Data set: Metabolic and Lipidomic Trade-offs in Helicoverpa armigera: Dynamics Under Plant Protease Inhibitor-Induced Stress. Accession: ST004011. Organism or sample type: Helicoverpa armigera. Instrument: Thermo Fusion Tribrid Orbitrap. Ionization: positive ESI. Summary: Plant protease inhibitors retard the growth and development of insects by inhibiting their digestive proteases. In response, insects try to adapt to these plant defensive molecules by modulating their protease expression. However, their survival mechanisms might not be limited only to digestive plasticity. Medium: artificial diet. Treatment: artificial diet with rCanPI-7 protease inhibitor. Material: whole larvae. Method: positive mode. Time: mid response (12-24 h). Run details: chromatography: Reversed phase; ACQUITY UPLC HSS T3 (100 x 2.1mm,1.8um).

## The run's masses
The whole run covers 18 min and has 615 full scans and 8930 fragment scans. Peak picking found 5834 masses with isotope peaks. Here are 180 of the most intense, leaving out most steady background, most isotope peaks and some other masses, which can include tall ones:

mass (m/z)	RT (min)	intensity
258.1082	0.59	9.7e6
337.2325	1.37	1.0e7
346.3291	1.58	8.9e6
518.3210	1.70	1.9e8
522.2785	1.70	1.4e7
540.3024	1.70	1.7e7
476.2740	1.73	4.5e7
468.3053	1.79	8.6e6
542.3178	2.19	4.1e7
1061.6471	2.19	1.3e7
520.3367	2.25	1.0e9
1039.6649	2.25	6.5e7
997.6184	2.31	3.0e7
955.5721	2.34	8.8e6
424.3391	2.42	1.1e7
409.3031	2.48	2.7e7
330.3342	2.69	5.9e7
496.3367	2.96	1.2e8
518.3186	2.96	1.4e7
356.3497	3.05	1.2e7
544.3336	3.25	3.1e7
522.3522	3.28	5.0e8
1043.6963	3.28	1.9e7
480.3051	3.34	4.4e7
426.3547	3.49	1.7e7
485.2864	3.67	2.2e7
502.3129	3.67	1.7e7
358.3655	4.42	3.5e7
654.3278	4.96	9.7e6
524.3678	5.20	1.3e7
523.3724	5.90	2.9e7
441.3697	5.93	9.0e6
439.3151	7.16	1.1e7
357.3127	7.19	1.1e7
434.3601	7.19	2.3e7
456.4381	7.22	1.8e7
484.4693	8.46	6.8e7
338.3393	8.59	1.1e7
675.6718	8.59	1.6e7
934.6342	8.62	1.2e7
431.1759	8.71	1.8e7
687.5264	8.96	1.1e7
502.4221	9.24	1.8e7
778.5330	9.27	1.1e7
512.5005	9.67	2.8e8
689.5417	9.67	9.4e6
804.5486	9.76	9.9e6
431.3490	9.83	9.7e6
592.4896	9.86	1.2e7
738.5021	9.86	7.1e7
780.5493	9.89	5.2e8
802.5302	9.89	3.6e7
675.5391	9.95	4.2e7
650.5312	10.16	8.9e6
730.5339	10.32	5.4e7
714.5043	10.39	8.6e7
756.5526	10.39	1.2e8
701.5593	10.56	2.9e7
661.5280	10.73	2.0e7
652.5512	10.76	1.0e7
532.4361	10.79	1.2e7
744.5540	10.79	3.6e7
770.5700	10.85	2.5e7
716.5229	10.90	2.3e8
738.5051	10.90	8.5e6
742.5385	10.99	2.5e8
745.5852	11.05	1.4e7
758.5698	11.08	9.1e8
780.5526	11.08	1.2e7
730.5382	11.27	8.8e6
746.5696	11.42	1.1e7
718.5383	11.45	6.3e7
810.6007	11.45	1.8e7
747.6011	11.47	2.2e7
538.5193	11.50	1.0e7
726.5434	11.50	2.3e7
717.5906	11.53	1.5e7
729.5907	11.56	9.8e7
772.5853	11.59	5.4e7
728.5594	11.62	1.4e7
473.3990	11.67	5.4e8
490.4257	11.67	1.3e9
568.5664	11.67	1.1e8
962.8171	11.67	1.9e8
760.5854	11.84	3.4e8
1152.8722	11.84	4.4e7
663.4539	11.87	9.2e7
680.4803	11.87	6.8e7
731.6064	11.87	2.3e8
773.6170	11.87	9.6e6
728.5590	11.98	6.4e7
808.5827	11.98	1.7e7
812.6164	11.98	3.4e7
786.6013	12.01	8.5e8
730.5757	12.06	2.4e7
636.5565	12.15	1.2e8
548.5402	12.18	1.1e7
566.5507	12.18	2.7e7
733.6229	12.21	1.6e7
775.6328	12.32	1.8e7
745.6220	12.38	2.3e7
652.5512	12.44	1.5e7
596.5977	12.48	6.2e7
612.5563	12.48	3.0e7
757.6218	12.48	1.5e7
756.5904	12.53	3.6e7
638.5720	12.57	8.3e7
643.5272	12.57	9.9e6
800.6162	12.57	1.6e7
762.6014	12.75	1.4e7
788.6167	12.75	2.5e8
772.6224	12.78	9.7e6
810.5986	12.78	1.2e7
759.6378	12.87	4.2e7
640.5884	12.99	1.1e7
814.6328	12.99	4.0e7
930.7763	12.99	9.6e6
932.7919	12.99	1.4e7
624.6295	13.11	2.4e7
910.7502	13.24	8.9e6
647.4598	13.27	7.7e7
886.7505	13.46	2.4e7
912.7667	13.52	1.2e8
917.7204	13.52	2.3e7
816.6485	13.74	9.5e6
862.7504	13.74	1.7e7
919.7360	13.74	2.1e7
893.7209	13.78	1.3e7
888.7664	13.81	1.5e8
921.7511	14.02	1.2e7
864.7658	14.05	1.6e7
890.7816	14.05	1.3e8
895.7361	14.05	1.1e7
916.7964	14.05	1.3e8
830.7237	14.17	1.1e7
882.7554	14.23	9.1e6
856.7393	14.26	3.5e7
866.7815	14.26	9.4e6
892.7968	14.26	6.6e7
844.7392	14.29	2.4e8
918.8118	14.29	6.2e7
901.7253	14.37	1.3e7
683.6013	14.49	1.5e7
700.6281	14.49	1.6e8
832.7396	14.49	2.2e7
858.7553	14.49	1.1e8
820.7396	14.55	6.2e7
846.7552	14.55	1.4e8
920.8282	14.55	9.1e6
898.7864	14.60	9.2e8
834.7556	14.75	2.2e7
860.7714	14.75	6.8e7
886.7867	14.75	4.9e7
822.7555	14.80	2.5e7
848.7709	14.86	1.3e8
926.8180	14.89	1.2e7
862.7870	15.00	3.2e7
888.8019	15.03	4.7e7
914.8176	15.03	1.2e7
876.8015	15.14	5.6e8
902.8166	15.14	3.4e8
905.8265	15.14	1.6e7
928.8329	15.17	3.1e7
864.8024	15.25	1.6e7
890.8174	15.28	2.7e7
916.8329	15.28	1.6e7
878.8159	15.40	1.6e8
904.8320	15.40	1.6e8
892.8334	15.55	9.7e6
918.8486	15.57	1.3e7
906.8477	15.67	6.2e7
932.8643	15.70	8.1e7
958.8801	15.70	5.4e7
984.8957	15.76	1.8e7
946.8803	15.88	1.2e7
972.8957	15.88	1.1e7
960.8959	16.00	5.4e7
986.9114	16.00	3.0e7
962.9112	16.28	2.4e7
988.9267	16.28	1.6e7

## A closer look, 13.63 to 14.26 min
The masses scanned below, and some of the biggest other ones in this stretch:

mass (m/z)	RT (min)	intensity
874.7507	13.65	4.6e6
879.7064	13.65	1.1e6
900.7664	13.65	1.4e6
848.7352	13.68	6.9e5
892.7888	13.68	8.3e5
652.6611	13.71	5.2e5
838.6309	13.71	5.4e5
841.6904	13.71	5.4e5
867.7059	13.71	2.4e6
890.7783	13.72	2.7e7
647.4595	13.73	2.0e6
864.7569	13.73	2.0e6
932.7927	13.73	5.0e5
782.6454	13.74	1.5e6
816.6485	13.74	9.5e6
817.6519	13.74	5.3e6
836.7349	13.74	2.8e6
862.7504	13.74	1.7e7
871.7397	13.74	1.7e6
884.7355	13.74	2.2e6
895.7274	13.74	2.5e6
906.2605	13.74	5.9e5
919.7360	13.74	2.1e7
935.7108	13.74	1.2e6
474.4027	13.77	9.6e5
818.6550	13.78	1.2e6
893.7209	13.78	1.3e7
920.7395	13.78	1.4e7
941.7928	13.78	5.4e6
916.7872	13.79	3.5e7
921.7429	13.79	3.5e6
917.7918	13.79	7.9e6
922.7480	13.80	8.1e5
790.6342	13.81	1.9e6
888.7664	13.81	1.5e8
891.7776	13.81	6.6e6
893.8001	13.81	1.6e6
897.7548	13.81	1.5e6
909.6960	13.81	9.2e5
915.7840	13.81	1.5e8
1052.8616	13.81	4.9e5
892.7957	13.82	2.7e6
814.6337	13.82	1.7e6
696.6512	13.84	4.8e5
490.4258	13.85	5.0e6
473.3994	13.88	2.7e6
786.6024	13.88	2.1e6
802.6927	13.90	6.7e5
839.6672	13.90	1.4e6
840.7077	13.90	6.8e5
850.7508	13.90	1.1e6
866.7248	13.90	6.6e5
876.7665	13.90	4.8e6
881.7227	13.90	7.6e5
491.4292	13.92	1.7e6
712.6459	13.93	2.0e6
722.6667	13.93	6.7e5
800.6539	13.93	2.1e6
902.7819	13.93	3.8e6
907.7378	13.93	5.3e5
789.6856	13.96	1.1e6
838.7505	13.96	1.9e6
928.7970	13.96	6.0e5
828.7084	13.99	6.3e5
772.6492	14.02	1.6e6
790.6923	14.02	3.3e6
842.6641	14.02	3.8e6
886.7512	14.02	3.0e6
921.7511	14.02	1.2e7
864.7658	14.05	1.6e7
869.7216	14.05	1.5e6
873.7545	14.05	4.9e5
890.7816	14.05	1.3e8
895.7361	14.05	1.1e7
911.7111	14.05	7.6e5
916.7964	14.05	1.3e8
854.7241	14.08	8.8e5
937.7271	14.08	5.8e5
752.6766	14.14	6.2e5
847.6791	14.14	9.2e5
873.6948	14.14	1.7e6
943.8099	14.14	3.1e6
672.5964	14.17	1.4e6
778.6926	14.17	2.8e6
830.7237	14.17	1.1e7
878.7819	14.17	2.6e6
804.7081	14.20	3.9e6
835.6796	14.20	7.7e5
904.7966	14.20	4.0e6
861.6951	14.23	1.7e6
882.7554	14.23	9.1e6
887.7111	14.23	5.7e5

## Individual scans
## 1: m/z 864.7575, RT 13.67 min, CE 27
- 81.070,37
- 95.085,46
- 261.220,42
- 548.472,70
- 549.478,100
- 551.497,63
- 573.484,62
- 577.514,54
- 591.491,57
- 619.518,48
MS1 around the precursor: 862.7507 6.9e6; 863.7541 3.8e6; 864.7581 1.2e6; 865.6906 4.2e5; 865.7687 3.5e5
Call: Tentative composition C53H102NO7+. This scan alone may not settle the call. Confidence 0.90.
Fragment ions: 81.070 = C6H9+; 95.085 = C7H11+; 261.220 = C18H29O+; 551.497 = C35H67O4+; 577.514 = C37H69O4+; 591.491 = C37H67O5+

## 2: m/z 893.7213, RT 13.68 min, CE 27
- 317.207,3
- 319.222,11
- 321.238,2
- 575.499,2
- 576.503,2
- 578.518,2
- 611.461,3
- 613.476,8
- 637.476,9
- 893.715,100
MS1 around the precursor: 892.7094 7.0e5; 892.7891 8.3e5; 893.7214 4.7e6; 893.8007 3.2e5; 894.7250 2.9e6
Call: Tentative composition C55H98NaO7+.
Fragment ions: 637.476 = C39H66NaO5+; 893.715 = C55H98NaO7+ precursor

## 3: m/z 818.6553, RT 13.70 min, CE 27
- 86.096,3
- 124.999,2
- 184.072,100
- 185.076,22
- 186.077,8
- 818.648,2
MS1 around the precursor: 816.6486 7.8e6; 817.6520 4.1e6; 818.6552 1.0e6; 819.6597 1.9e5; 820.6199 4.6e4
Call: Lipid PC 38:1 (C46H90NO8P, [M+H]+); chains and positions are not fixed. What was isolated is the M+2 isotope of that ion. Confidence 0.92.

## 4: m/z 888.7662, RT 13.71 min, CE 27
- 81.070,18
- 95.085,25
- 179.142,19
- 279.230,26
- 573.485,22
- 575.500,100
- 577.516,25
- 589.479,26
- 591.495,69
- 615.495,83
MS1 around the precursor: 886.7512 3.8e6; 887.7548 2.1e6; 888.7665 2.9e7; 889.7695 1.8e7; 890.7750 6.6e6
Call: Elutes with scan 2, and together they fit one molecule, C55H98O7, as [M+Na]+ there and [M+NH4]+ here. So this ion is probably C55H102NO7+.
Fragment ions: 81.070 = C6H9+; 95.085 = C7H11+; 179.142 = C12H19O+; 279.230 = C18H31O2+; 573.485 = C37H65O4+; 575.500 = C37H67O4+; 577.516 = C37H69O4+; 589.479 = C37H65O5+; 591.495 = C37H67O5+; 615.495 = C39H67O5+

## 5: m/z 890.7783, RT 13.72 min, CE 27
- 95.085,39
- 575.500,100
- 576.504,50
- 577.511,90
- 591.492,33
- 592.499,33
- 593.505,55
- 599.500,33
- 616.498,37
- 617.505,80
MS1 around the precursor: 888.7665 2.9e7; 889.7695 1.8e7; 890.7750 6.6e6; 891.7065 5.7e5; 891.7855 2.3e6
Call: Tentative composition C55H104NO7+.
Fragment ions: 95.085 = C7H11+; 575.500 = C37H67O4+; 577.511 = C37H69O4+; 591.492 = C37H67O5+; 617.505 = C39H69O5+

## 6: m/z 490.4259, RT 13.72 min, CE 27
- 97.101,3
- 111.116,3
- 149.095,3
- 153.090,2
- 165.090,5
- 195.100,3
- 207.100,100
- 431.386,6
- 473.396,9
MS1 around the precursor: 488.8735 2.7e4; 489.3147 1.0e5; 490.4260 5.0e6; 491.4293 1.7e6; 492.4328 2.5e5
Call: Formula C31H52O3, ion [M+NH4]+. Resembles alpha-TOCHOPHERYL ACETATE (CC(=O)Oc1c(C)c(C)c2c(c1C)CCC(C)(CCCC(C)CCCC(C)CCCC(C)C)O2) but not peak for peak; possibly an isomer. Chain, branch and double-bond positions are not determined.
Fragment ions: 97.101 = C7H13+; 111.116 = C8H15+; 149.095 = C10H13O+; 153.090 = C9H13O2+; 165.090 = C10H13O2+; 195.100 = C11H15O3+; 207.100 = C12H15O3+; 431.386 = C29H51O2+ (C2H5NO lost)

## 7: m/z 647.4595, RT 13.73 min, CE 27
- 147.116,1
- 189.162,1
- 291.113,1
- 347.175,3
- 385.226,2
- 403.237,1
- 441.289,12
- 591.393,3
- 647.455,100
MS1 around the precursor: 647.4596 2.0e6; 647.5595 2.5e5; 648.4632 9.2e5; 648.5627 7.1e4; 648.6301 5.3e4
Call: Losses from the precursor: C4H8 to 591.393. Low-mass fragments fit 147.116 C11H15+. Candidate ion formulas, none certain: C42H64O3P+, score 0.31. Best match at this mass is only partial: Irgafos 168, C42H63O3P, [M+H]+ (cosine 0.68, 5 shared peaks).

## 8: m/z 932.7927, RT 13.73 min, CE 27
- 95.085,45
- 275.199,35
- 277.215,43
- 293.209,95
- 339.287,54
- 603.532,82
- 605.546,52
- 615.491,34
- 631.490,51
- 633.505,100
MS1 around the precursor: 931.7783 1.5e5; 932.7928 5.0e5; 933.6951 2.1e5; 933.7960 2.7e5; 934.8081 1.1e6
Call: Tentative composition C57H106NO8+.
Fragment ions: 95.085 = C7H11+; 275.199 = C18H27O2+; 277.215 = C18H29O2+; 293.209 = C18H29O3+; 339.287 = C21H39O3+; 603.532 = C39H71O4+; 605.546 = C39H73O4+; 615.491 = C39H67O5+; 631.490 = C39H67O6+; 633.505 = C39H69O6+

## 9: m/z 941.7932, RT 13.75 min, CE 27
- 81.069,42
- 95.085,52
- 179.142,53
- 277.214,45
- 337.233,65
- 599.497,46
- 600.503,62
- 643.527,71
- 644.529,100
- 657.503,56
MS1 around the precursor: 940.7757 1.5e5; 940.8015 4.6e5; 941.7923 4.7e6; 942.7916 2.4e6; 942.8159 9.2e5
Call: Tentative composition C58H105N2O7+. This ion alone may not settle the call. Confidence 0.66.
Fragment ions: 81.069 = C6H9+; 95.085 = C7H11+; 179.142 = C12H19O+; 277.214 = C18H29O2+; 657.503 = C41H69O6+

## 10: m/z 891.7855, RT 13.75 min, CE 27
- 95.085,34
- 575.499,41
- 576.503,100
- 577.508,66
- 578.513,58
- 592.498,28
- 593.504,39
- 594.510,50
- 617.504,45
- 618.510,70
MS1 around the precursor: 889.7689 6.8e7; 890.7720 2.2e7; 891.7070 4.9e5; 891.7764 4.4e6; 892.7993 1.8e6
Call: The ion is C55H104NO7+. What was isolated is the M+1 isotope of that ion. Confidence 0.97.

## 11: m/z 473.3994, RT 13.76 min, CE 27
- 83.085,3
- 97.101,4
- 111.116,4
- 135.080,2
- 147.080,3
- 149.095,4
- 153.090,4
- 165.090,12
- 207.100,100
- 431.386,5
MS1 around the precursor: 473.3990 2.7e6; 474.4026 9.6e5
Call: Neutral formula C31H52O3 ([M+H]+); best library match alpha-TOCHOPHERYL ACETATE, SMILES C(CC(C)C)CC(C)CCCC(C)CCCC1(C)CCc2c(C)c(OC(C)=O)c(C)c(C)c2O1. Branching and double-bond position are not determined by this spectrum.
Fragment ions: 83.085 = C6H11+; 97.101 = C7H13+; 111.116 = C8H15+; 147.080 = C10H11O+; 149.095 = C10H13O+; 153.090 = C9H13O2+; 165.090 = C10H13O2+; 207.100 = C12H15O3+; 431.386 = C29H51O2+ (C2H2O lost)

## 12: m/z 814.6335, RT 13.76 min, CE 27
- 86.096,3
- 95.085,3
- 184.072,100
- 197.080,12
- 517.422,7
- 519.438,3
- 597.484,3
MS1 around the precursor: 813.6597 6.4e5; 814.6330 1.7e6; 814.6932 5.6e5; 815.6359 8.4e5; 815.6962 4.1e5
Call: PC 38:2, C46H88NO8P, [M+H]+; phosphatidylcholine by its class-specific fragments. Sum composition; the individual chains are not resolved.
Fragment ions: 184.072 = C5H15NO4P+; 197.080 = C10H13O4+; 517.422 = C33H57O4+

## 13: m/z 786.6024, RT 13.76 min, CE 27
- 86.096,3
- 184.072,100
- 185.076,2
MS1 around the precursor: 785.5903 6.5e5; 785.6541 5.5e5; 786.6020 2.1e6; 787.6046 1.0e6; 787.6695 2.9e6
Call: The ion is C44H85NO8P+. Confidence 1.00.
Fragment ions: 184.072 = C5H15NO4P+

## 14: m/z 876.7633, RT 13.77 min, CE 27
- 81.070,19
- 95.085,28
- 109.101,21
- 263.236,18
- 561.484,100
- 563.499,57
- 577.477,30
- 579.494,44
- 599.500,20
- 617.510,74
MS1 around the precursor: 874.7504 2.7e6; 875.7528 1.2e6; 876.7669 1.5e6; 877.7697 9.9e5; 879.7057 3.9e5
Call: Tentative composition C54H102NO7+.
Fragment ions: 81.070 = C6H9+; 95.085 = C7H11+; 109.101 = C8H13+; 263.236 = C18H31O+; 561.484 = C36H65O4+; 563.499 = C36H67O4+; 577.477 = C36H65O5+; 579.494 = C36H67O5+; 617.510 = C39H69O5+

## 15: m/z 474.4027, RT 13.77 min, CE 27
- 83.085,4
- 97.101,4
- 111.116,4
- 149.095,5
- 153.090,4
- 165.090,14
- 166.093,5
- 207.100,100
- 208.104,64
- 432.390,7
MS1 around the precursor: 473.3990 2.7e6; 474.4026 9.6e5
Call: [M+H]+ of C31H52O3; a weak lead is alpha-TOCHOPHERYL ACETATE, CC(=O)Oc1c(C)c(C)c2c(c1C)CCC(C)(CCCC(C)CCCC(C)CCCC(C)C)O2 or something close to it. Confidence 0.66. Likely class: Prenol lipids. What was isolated is the M+1 isotope of that ion.

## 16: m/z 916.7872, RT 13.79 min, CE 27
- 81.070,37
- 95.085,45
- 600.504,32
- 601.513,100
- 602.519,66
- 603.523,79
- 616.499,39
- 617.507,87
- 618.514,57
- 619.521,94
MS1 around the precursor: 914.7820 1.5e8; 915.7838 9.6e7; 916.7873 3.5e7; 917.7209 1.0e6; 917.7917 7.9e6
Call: The ion is C57H104NO7+. What was isolated is the M+2 isotope of that ion. Confidence 0.91.

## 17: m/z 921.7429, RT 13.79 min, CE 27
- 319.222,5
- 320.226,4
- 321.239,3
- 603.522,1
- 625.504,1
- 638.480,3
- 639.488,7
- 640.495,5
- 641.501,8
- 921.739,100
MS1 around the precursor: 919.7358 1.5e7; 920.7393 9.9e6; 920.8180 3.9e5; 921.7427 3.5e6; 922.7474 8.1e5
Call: Tentative composition C57H102NaO7+. This scan alone may not settle the call. Confidence 0.88.
Fragment ions: 625.504 = C37H69O7+; 639.488 = C39H68NaO5+; 921.739 = C57H102NaO7+ precursor

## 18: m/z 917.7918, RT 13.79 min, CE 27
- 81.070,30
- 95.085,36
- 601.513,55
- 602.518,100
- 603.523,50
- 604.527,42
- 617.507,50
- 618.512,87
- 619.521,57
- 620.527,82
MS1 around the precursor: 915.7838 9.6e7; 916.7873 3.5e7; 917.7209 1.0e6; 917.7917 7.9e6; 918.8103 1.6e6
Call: Tentative composition C57H106NO7+. What was isolated is the M+1 isotope of that ion. Confidence 0.76.

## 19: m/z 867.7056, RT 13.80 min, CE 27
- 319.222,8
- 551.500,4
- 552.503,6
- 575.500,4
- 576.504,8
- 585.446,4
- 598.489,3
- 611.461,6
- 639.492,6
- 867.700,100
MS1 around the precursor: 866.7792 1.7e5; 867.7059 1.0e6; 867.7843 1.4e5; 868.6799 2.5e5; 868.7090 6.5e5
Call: Tentative composition C53H96NaO7+.
Fragment ions: 611.461 = C37H64NaO5+; 639.492 = C39H68NaO5+; 867.700 = C53H96NaO7+ precursor

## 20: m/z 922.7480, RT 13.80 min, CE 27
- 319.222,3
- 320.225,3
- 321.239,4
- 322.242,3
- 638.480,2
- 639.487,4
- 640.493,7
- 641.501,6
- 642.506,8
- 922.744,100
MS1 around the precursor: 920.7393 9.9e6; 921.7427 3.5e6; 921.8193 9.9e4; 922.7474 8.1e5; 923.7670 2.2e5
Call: Tentative composition C56H101NNaO7+. This ion alone may not settle the call. Confidence 0.83.
Fragment ions: 639.487 = C39H68NaO5+; 640.493 = C40H66NO5+; 922.744 = C56H101NNaO7+ precursor

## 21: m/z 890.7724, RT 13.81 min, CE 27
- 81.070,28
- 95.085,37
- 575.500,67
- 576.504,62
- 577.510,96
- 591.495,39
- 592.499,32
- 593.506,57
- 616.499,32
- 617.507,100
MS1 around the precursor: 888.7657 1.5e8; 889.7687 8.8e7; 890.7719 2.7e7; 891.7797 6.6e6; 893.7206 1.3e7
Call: Tentative composition C55H104NO7+.
Fragment ions: 81.070 = C6H9+; 95.085 = C7H11+; 575.500 = C37H67O4+; 591.495 = C37H67O5+; 593.506 = C37H69O5+; 617.507 = C39H69O5+

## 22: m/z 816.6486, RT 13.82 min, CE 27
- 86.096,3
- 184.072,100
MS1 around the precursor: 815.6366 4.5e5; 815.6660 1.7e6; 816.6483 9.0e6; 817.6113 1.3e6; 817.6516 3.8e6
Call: Likely formula C46H90NO8P ([M+H]+, ion C46H91NO8P+). Confidence 0.99.
Fragment ions: 184.072 = C5H15NO4P+

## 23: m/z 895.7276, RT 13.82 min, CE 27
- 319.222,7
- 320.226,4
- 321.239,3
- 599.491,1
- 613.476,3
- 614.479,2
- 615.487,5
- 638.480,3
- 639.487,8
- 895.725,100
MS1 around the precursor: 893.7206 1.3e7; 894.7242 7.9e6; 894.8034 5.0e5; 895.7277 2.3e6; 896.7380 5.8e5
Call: Tentative composition C55H100NaO7+.
Fragment ions: 615.487 = C37H68NaO5+; 639.487 = C39H68NaO5+; 895.725 = C55H100NaO7+ precursor

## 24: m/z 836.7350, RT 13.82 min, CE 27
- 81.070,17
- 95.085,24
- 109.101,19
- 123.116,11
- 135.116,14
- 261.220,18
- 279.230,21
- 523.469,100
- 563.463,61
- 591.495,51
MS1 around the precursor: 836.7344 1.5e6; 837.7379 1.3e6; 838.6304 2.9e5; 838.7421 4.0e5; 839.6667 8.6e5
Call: Tentative composition C51H98NO7+.
Fragment ions: 81.070 = C6H9+; 95.085 = C7H11+; 109.101 = C8H13+; 123.116 = C9H15+; 135.116 = C10H15+; 261.220 = C18H29O+; 279.230 = C18H31O2+; 523.469 = C33H63O4+; 563.463 = C35H63O5+; 591.495 = C37H67O5+

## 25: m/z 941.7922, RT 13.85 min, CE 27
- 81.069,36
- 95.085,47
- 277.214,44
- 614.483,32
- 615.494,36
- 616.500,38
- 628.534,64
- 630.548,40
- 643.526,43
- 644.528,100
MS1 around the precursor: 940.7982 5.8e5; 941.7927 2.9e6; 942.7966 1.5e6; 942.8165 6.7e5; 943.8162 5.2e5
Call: Tentative composition C58H105N2O7+. This ion alone may not settle the call. Confidence 0.59.
Fragment ions: 81.069 = C6H9+; 95.085 = C7H11+; 277.214 = C18H29O2+

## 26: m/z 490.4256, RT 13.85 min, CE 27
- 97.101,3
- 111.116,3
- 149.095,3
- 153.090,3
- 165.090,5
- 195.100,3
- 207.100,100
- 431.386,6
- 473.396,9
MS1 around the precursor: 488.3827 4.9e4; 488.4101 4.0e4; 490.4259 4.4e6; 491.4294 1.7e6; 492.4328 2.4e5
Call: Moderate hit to alpha-TOCHOPHERYL ACETATE, CC(=O)Oc1c(C)c(C)c2c(c1C)CCC(C)(CCCC(C)CCCC(C)CCCC(C)C)O2; C31H52O3 as [M+NH4]+. The formula is firmer than the structure. Chain isomers are possible.
Fragment ions: 97.101 = C7H13+; 111.116 = C8H15+; 149.095 = C10H13O+; 153.090 = C9H13O2+; 165.090 = C10H13O2+; 195.100 = C11H15O3+; 207.100 = C12H15O3+; 431.386 = C29H51O2+ (C2H5NO lost)

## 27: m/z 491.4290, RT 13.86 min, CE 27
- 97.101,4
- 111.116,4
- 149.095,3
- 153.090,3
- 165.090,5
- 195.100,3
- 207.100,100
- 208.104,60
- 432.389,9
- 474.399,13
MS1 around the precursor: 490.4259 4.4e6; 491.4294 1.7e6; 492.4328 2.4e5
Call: [M+NH4]+ of C31H52O3; a weak lead is alpha-TOCHOPHERYL ACETATE, CC(=O)Oc1c(C)c(C)c2c(c1C)CCC(C)(CCCC(C)CCCC(C)CCCC(C)C)O2 or something close to it. Confidence 0.58. Likely class: Prenol lipids. What was isolated is the M+1 isotope of that ion.

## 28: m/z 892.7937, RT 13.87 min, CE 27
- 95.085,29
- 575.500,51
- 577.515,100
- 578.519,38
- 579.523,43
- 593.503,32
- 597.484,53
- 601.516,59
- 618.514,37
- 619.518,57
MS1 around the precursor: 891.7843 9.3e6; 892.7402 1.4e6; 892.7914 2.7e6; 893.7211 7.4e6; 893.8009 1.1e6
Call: The ion is C55H106NO7+. Confidence 0.92.
Fragment ions: 95.085 = C7H11+; 575.500 = C37H67O4+; 577.515 = C37H69O4+

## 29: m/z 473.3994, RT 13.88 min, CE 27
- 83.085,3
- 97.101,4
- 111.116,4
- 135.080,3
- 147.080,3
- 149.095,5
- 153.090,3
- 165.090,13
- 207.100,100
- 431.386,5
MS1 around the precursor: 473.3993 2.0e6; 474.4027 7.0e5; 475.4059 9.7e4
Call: alpha-TOCHOPHERYL ACETATE, C31H52O3, [M+H]+, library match (level 2). SMILES Cc1c(C)c2c(c(C)c1OC(C)=O)CCC(C)(CCCC(C)CCCC(C)CCCC(C)C)O2 Branching and double-bond position are not determined by this spectrum.
Fragment ions: 83.085 = C6H11+; 97.101 = C7H13+; 111.116 = C8H15+; 147.080 = C10H11O+; 149.095 = C10H13O+; 153.090 = C9H13O2+; 165.090 = C10H13O2+; 207.100 = C12H15O3+; 431.386 = C29H51O2+ (C2H2O lost)

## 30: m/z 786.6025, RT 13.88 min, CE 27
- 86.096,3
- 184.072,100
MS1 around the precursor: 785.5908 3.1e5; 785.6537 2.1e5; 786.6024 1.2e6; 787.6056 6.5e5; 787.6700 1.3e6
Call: The ion is C44H85NO8P+. Confidence 1.00.
Fragment ions: 184.072 = C5H15NO4P+

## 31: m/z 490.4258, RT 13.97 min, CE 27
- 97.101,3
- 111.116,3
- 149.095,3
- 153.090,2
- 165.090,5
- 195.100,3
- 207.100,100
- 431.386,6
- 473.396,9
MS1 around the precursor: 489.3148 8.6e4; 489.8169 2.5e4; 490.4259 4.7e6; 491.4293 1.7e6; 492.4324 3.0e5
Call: Tentative: alpha-TOCHOPHERYL ACETATE (C31H52O3, [M+NH4]+), CC(=O)Oc1c(C)c(C)c2c(c1C)CCC(C)(CCCC(C)CCCC(C)CCCC(C)C)O2, or a close isomer. Chain isomers are possible.
Fragment ions: 97.101 = C7H13+; 111.116 = C8H15+; 149.095 = C10H13O+; 153.090 = C9H13O2+; 165.090 = C10H13O2+; 195.100 = C11H15O3+; 207.100 = C12H15O3+; 431.386 = C29H51O2+ (C2H5NO lost)

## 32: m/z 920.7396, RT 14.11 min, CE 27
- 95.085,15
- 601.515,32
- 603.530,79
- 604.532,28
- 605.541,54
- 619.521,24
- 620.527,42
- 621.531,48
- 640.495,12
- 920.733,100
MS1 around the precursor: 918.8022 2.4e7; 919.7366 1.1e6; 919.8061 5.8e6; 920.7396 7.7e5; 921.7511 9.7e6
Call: Tentative composition C57H100NaO7+. The spectrum may be mixed.

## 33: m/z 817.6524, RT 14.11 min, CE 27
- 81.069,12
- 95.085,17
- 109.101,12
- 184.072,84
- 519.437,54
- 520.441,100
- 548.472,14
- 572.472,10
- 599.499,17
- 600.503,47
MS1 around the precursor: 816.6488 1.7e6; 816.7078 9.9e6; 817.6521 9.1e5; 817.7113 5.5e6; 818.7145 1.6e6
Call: Likely the lipid PC 38:1 (C46H90NO8P, [M+H]+). What was isolated is the M+1 isotope of that ion. Confidence 0.75. The spectrum may be mixed.

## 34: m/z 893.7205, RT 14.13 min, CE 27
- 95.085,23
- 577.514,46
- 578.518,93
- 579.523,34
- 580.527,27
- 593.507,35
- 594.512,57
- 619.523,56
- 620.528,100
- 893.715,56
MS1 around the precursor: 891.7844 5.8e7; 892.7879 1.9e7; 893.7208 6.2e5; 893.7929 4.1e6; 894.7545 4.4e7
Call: Tentative composition C55H98NaO7+. The spectrum may be mixed.
Fragment ions: 95.085 = C7H11+; 893.715 = C55H98NaO7+ precursor

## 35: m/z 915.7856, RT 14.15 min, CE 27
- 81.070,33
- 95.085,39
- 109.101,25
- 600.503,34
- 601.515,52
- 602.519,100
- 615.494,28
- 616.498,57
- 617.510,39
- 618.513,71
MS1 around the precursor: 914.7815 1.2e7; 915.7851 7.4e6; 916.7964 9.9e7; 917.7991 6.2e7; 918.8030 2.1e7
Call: Tentative composition C57H104NO7+.

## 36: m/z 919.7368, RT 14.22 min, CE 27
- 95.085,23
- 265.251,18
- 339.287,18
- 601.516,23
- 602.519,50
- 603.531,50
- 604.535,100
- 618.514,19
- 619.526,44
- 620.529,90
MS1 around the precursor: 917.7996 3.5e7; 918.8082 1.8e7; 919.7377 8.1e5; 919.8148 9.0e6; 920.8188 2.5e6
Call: Tentative composition C57H100NaO7+. The spectrum may be mixed.
Fragment ions: 95.085 = C7H11+

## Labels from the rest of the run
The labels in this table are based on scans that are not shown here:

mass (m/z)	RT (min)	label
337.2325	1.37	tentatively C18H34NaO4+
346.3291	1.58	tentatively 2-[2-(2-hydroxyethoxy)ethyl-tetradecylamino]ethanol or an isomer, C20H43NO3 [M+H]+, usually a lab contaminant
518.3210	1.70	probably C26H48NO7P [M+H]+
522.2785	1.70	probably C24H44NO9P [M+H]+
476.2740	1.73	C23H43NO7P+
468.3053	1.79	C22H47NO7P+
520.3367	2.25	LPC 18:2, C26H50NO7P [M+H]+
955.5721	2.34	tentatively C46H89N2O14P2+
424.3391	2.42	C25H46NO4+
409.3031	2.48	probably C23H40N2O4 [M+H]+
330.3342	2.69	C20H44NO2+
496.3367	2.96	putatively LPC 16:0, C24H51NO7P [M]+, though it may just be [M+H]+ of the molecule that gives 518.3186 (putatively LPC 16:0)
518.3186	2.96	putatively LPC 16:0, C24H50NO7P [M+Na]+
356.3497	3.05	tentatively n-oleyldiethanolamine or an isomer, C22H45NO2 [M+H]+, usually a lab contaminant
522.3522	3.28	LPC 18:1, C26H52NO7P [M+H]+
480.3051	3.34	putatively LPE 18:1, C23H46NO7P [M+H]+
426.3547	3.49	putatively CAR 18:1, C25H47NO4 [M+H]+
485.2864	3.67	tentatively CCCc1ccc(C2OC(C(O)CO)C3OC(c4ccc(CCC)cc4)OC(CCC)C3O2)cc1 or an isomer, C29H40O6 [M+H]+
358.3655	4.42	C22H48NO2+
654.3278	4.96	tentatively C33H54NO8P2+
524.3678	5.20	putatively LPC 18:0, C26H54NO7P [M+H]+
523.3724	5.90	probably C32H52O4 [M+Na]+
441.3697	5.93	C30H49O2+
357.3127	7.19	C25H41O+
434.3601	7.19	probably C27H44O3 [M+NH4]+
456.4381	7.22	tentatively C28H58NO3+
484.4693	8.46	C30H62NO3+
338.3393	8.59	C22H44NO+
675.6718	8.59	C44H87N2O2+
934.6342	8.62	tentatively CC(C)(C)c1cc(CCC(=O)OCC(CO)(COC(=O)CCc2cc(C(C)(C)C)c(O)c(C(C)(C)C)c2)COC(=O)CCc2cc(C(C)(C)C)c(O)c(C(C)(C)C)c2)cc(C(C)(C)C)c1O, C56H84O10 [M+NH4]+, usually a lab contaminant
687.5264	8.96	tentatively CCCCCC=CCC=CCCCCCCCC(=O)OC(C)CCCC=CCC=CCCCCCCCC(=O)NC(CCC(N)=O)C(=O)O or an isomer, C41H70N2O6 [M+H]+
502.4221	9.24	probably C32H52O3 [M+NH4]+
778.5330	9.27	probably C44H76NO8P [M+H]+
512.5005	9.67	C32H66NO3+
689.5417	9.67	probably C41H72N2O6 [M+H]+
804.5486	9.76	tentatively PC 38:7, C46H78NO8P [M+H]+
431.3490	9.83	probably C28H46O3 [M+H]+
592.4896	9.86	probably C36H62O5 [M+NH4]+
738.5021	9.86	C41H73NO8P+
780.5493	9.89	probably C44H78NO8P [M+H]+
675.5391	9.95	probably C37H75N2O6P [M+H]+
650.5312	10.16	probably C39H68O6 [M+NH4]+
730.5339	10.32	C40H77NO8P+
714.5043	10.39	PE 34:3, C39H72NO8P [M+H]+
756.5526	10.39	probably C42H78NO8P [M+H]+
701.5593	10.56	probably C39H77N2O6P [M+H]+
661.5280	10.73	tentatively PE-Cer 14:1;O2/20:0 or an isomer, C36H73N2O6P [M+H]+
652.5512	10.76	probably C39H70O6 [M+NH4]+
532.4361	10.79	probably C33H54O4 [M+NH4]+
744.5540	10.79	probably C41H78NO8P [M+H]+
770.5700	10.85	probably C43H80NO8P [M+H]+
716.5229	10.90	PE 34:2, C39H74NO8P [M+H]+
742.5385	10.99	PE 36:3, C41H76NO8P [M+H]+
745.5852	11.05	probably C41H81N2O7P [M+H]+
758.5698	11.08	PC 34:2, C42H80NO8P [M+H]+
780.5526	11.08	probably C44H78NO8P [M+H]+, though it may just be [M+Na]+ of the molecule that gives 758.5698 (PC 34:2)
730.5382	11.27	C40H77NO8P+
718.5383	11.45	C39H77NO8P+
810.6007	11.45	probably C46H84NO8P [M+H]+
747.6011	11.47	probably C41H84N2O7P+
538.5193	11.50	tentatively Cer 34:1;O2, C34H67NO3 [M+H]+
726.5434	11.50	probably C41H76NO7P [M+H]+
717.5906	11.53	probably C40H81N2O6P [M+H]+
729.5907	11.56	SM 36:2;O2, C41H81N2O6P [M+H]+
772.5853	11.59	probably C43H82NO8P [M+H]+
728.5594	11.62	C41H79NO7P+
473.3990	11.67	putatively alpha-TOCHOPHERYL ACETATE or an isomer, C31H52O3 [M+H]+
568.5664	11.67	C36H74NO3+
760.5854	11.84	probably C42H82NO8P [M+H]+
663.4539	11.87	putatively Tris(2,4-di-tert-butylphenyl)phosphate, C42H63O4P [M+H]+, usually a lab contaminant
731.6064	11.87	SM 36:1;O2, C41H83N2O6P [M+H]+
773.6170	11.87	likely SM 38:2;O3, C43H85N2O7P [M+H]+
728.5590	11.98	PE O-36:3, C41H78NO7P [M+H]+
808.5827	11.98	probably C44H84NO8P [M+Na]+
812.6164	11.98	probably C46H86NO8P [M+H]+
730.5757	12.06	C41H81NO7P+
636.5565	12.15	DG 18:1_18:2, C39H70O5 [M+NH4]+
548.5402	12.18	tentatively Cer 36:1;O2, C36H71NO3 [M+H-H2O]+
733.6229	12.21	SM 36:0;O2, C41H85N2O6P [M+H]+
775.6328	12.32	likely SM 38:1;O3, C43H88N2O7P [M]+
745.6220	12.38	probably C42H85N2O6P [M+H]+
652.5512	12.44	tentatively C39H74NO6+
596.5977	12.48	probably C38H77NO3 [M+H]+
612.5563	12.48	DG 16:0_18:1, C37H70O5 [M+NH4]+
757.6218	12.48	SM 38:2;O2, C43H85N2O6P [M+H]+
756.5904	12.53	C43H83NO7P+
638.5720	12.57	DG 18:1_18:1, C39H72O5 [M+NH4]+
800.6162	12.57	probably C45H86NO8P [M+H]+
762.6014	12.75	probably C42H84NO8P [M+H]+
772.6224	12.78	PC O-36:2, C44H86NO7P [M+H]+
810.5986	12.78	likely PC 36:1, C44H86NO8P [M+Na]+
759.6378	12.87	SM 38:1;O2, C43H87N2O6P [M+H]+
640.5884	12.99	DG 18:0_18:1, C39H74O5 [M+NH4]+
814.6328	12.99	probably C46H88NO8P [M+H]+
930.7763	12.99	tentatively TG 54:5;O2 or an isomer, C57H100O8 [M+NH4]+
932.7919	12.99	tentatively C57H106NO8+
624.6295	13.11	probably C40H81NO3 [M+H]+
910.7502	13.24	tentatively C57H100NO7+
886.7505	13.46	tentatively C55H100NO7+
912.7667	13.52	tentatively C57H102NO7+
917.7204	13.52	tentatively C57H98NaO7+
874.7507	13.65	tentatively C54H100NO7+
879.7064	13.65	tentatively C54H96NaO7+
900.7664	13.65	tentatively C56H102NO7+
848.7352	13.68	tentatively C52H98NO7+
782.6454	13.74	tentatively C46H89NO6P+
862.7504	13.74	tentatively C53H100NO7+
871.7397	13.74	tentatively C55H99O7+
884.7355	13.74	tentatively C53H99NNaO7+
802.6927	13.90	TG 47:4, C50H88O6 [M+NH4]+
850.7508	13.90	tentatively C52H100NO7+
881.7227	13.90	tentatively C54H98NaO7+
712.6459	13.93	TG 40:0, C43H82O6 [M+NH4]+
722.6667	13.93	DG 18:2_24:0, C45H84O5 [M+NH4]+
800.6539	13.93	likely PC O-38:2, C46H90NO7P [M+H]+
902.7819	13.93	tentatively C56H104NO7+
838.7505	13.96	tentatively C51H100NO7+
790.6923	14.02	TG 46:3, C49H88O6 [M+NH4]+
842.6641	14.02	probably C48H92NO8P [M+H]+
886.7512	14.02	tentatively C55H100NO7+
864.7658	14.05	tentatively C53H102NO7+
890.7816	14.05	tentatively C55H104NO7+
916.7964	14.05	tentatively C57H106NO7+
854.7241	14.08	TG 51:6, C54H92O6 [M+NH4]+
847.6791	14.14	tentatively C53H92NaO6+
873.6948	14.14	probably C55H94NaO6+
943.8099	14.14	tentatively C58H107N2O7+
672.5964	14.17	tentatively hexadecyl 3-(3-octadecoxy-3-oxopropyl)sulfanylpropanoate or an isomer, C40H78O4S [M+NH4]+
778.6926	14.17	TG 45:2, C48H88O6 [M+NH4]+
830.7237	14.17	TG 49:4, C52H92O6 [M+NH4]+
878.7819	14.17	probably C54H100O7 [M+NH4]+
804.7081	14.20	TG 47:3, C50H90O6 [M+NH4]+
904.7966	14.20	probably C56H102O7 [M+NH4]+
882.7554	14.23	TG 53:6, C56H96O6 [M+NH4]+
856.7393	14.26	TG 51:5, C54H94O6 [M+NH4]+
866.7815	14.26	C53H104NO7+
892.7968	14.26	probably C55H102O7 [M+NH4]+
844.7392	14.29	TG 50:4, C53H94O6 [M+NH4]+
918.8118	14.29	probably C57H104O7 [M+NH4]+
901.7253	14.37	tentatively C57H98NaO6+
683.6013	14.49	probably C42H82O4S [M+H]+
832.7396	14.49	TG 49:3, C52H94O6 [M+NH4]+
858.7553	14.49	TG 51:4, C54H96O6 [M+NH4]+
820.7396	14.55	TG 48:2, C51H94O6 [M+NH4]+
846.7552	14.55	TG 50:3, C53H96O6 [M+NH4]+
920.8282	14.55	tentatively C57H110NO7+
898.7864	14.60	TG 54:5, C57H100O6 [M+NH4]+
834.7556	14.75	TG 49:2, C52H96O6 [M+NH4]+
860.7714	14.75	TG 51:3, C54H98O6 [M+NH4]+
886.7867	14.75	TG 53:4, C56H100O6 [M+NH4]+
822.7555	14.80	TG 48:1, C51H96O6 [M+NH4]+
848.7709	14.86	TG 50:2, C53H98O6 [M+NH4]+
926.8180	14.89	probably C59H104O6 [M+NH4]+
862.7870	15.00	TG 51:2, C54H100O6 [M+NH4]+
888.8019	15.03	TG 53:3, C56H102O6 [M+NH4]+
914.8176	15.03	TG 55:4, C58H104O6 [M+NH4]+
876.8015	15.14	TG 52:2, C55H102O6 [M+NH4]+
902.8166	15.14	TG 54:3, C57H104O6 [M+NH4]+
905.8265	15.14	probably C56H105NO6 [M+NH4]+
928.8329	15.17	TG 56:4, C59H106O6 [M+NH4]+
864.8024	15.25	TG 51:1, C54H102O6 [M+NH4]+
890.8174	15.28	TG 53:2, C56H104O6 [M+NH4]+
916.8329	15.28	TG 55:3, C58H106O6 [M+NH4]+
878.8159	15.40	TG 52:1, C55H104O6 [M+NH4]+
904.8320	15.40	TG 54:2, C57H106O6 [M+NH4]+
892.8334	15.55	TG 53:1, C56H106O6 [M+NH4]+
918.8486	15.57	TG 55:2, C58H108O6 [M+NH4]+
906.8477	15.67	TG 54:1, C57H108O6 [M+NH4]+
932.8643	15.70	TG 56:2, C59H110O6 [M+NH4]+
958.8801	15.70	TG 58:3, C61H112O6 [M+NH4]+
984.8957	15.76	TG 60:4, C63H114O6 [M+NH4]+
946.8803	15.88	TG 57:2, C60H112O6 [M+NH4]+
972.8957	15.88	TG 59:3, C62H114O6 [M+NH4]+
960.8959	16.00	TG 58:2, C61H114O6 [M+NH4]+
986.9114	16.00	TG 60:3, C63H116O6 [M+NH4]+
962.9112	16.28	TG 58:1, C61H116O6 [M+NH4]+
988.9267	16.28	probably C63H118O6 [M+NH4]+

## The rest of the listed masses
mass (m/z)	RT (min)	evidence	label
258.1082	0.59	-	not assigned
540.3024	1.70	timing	probably [M+Na]+ of the molecule that gives 518.3210 (C26H48NO7P)
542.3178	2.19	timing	probably [M+Na]+ of the molecule that gives 520.3367 (LPC 18:2)
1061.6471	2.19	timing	probably [2M+Na]+ of the molecule that gives 520.3367 (LPC 18:2)
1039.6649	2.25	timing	probably [2M+H]+ of the molecule that gives 520.3367 (LPC 18:2)
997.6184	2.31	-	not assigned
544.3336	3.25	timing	probably [M+Na]+ of the molecule that gives 522.3522 (LPC 18:1)
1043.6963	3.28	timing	probably [2M+H]+ of the molecule that gives 522.3522 (LPC 18:1)
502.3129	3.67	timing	probably [M+NH4]+ of the molecule that gives 485.2864 (C29H40O6)
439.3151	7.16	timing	probably [M+Na]+ of the molecule that gives 434.3601 (C27H44O3)
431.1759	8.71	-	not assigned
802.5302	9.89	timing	probably [M+Na]+ of the molecule that gives 780.5493 (C44H78NO8P)
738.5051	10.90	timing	probably [M+Na]+ of the molecule that gives 716.5229 (PE 34:2)
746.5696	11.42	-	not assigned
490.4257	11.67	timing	probably [M+NH4]+ of the molecule that gives 473.3990 (putatively alpha-TOCHOPHERYL ACETATE or an isomer)
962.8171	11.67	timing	probably [2M+NH4]+ of the molecule that gives 473.3990 (putatively alpha-TOCHOPHERYL ACETATE or an isomer)
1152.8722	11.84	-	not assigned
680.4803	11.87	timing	probably [M+NH4]+ of the molecule that gives 663.4539 (putatively Tris(2,4-di-tert-butylphenyl)phosphate), usually a lab contaminant
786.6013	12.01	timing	probably [M+H]+ of the molecule that gives 808.5827 (C44H84NO8P)
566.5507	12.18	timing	probably [M+H]+ of the molecule that gives 548.5402 (tentatively Cer 36:1;O2)
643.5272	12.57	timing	probably [M+Na]+ of the molecule that gives 638.5720 (DG 18:1_18:1)
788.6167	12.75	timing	probably [M+H]+ of the molecule that gives 810.5986 (likely PC 36:1)
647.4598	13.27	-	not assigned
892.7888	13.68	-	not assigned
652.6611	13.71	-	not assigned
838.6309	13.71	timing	probably [M+Na]+ of the molecule that gives 816.6485 (C46H90NO8P)
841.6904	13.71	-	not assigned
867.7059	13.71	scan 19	tentatively C53H96NaO7+
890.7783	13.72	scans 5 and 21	tentatively C55H104NO7+
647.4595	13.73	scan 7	not assigned
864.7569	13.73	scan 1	tentatively C53H102NO7+
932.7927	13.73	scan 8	tentatively C57H106NO8+
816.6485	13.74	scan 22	probably C46H90NO8P [M+H]+
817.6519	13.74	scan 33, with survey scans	probably an isotope peak of 816.6485
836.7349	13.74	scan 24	tentatively C51H98NO7+
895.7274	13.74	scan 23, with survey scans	probably an isotope peak of 893.7209, and not the ion that its scan alone suggests
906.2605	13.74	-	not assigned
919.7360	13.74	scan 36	tentatively C57H100NaO7+ (the spectrum may be mixed), which with 897.7548 and 935.7108 fits [M+Na]+ of C57H100O7
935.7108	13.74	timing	probably [M+K]+ of the molecule that gives 919.7360 (tentatively C57H100O7)
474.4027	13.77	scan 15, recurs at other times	perhaps an isotope peak of C31H53O3+ (perhaps background, or a peak's tail)
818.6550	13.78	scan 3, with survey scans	probably an isotope peak of 816.6485
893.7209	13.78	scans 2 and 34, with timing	probably [M+Na]+ of the molecule that gives 888.7664 (tentatively C55H98O7)
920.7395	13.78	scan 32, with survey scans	probably an isotope peak of 919.7360
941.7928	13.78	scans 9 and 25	tentatively C58H105N2O7+
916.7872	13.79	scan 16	perhaps an isotope peak of C57H104NO7+
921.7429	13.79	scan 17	tentatively C57H102NaO7+
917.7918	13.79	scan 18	perhaps an isotope peak of C57H106NO7+
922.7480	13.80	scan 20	tentatively C56H101NNaO7+
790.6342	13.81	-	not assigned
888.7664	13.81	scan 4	tentatively C55H102NO7+, which with 893.7209 and 909.6960 fits [M+NH4]+ of C55H98O7
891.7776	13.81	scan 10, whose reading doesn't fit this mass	not assigned
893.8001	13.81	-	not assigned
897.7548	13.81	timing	probably [M+H]+ of the molecule that gives 919.7360 (tentatively C57H100O7)
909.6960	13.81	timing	probably [M+K]+ of the molecule that gives 888.7664 (tentatively C55H98O7)
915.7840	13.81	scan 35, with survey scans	probably an isotope peak of 914.7817
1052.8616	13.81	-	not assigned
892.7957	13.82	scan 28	C55H106NO7+
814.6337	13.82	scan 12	PC 38:2, C46H88NO8P [M+H]+
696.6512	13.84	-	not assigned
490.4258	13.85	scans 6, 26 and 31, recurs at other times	tentatively alpha-TOCHOPHERYL ACETATE or an isomer, C31H52O3 [M+NH4]+ (perhaps background, or a peak's tail)
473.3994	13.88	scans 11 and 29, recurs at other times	putatively alpha-TOCHOPHERYL ACETATE or an isomer, C31H52O3 [M+H]+ (perhaps background, or a peak's tail)
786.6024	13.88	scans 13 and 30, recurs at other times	C44H85NO8P+ (perhaps background, or a peak's tail)
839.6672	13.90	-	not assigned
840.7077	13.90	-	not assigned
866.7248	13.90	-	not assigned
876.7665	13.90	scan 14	tentatively C54H102NO7+
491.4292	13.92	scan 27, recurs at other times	perhaps an isotope peak of C31H56NO3+ (perhaps background, or a peak's tail)
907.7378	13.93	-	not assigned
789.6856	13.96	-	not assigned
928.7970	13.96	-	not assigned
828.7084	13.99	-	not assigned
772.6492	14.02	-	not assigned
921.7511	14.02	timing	probably [M+Na]+ of the molecule that gives 916.7964 (tentatively C57H102O7)
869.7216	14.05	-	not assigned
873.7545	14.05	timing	probably [M+H]+ of the molecule that gives 890.7816 (tentatively C55H100O7)
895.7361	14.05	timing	probably [M+Na]+ of the molecule that gives 890.7816 (tentatively C55H100O7)
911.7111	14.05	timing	probably [M+K]+ of the molecule that gives 890.7816 (tentatively C55H100O7)
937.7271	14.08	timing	probably [M+K]+ of the molecule that gives 916.7964 (tentatively C57H102O7)
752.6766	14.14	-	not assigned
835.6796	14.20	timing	probably [M+Na]+ of the molecule that gives 830.7237 (TG 49:4)
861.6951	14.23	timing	probably [M+Na]+ of the molecule that gives 856.7393 (TG 51:5)
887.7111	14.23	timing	probably [M+Na]+ of the molecule that gives 882.7554 (TG 53:6)
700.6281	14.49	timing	probably [M+NH4]+ of the molecule that gives 683.6013 (C42H82O4S)

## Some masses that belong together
- At 1.70 min, 2 masses probably come from one molecule, C26H48NO7P: 518.3210 [M+H]+ and 540.3024 [M+Na]+.
- At 2.25 min, 4 masses probably come from one molecule, LPC 18:2 (C26H50NO7P): 520.3367 [M+H]+, 542.3178 [M+Na]+, 1039.6649 [2M+H]+ and 1061.6471 [2M+Na]+.
- At 3.28 min, 3 masses probably come from one molecule, LPC 18:1 (C26H52NO7P): 522.3522 [M+H]+, 544.3336 [M+Na]+ and 1043.6963 [2M+H]+.
- At 3.67 min, 2 masses probably come from one molecule, tentatively CCCc1ccc(C2OC(C(O)CO)C3OC(c4ccc(CCC)cc4)OC(CCC)C3O2)cc1 or an isomer (C29H40O6): 485.2864 [M+H]+ and 502.3129 [M+NH4]+.
- At 7.19 min, 2 masses probably come from one molecule, C27H44O3: 434.3601 [M+NH4]+ and 439.3151 [M+Na]+.
- At 9.89 min, 2 masses probably come from one molecule, C44H78NO8P: 780.5493 [M+H]+ and 802.5302 [M+Na]+.
- At 10.90 min, 2 masses probably come from one molecule, PE 34:2 (C39H74NO8P): 716.5229 [M+H]+ and 738.5051 [M+Na]+.
- At 11.67 min, 3 masses probably come from one molecule, putatively alpha-TOCHOPHERYL ACETATE or an isomer (C31H52O3): 473.3990 [M+H]+, 490.4257 [M+NH4]+ and 962.8171 [2M+NH4]+.
- At 11.87 min, 2 masses probably come from one molecule, putatively Tris(2,4-di-tert-butylphenyl)phosphate (C42H63O4P), usually a lab contaminant: 663.4539 [M+H]+ and 680.4803 [M+NH4]+.
- At 11.98 min, 2 masses probably come from one molecule, C44H84NO8P: 808.5827 [M+Na]+ and 786.6013 [M+H]+.
- At 12.18 min, 2 masses probably come from one molecule, tentatively Cer 36:1;O2 (C36H71NO3): 548.5402 [M+H-H2O]+ and 566.5507 [M+H]+.
- At 12.57 min, 2 masses probably come from one molecule, DG 18:1_18:1 (C39H72O5): 638.5720 [M+NH4]+ and 643.5272 [M+Na]+.
- At 12.78 min, 2 masses probably come from one molecule, likely PC 36:1 (C44H86NO8P): 810.5986 [M+Na]+ and 788.6167 [M+H]+.
- At 13.74 min, 2 masses probably come from one molecule, C46H90NO8P: 816.6485 [M+H]+ and 838.6309 [M+Na]+.
- At 13.74 min, 3 masses probably come from one molecule, C57H100O7: 919.7360 [M+Na]+, 897.7548 [M+H]+ and 935.7108 [M+K]+.
- At 13.81 min, 3 masses probably come from one molecule, C55H98O7: 888.7664 [M+NH4]+, 893.7209 [M+Na]+ and 909.6960 [M+K]+.
- At 14.05 min, 3 masses probably come from one molecule, C57H102O7: 916.7964 [M+NH4]+, 921.7511 [M+Na]+ and 937.7271 [M+K]+.
- At 14.05 min, 4 masses probably come from one molecule, C55H100O7: 890.7816 [M+NH4]+, 873.7545 [M+H]+, 895.7361 [M+Na]+ and 911.7111 [M+K]+.
- At 14.17 min, 2 masses probably come from one molecule, TG 49:4 (C52H92O6): 830.7237 [M+NH4]+ and 835.6796 [M+Na]+.
- At 14.23 min, 2 masses probably come from one molecule, TG 53:6 (C56H96O6): 882.7554 [M+NH4]+ and 887.7111 [M+Na]+.
- At 14.26 min, 2 masses probably come from one molecule, TG 51:5 (C54H94O6): 856.7393 [M+NH4]+ and 861.6951 [M+Na]+.
- At 14.49 min, 2 masses probably come from one molecule, C42H82O4S: 683.6013 [M+H]+ and 700.6281 [M+NH4]+.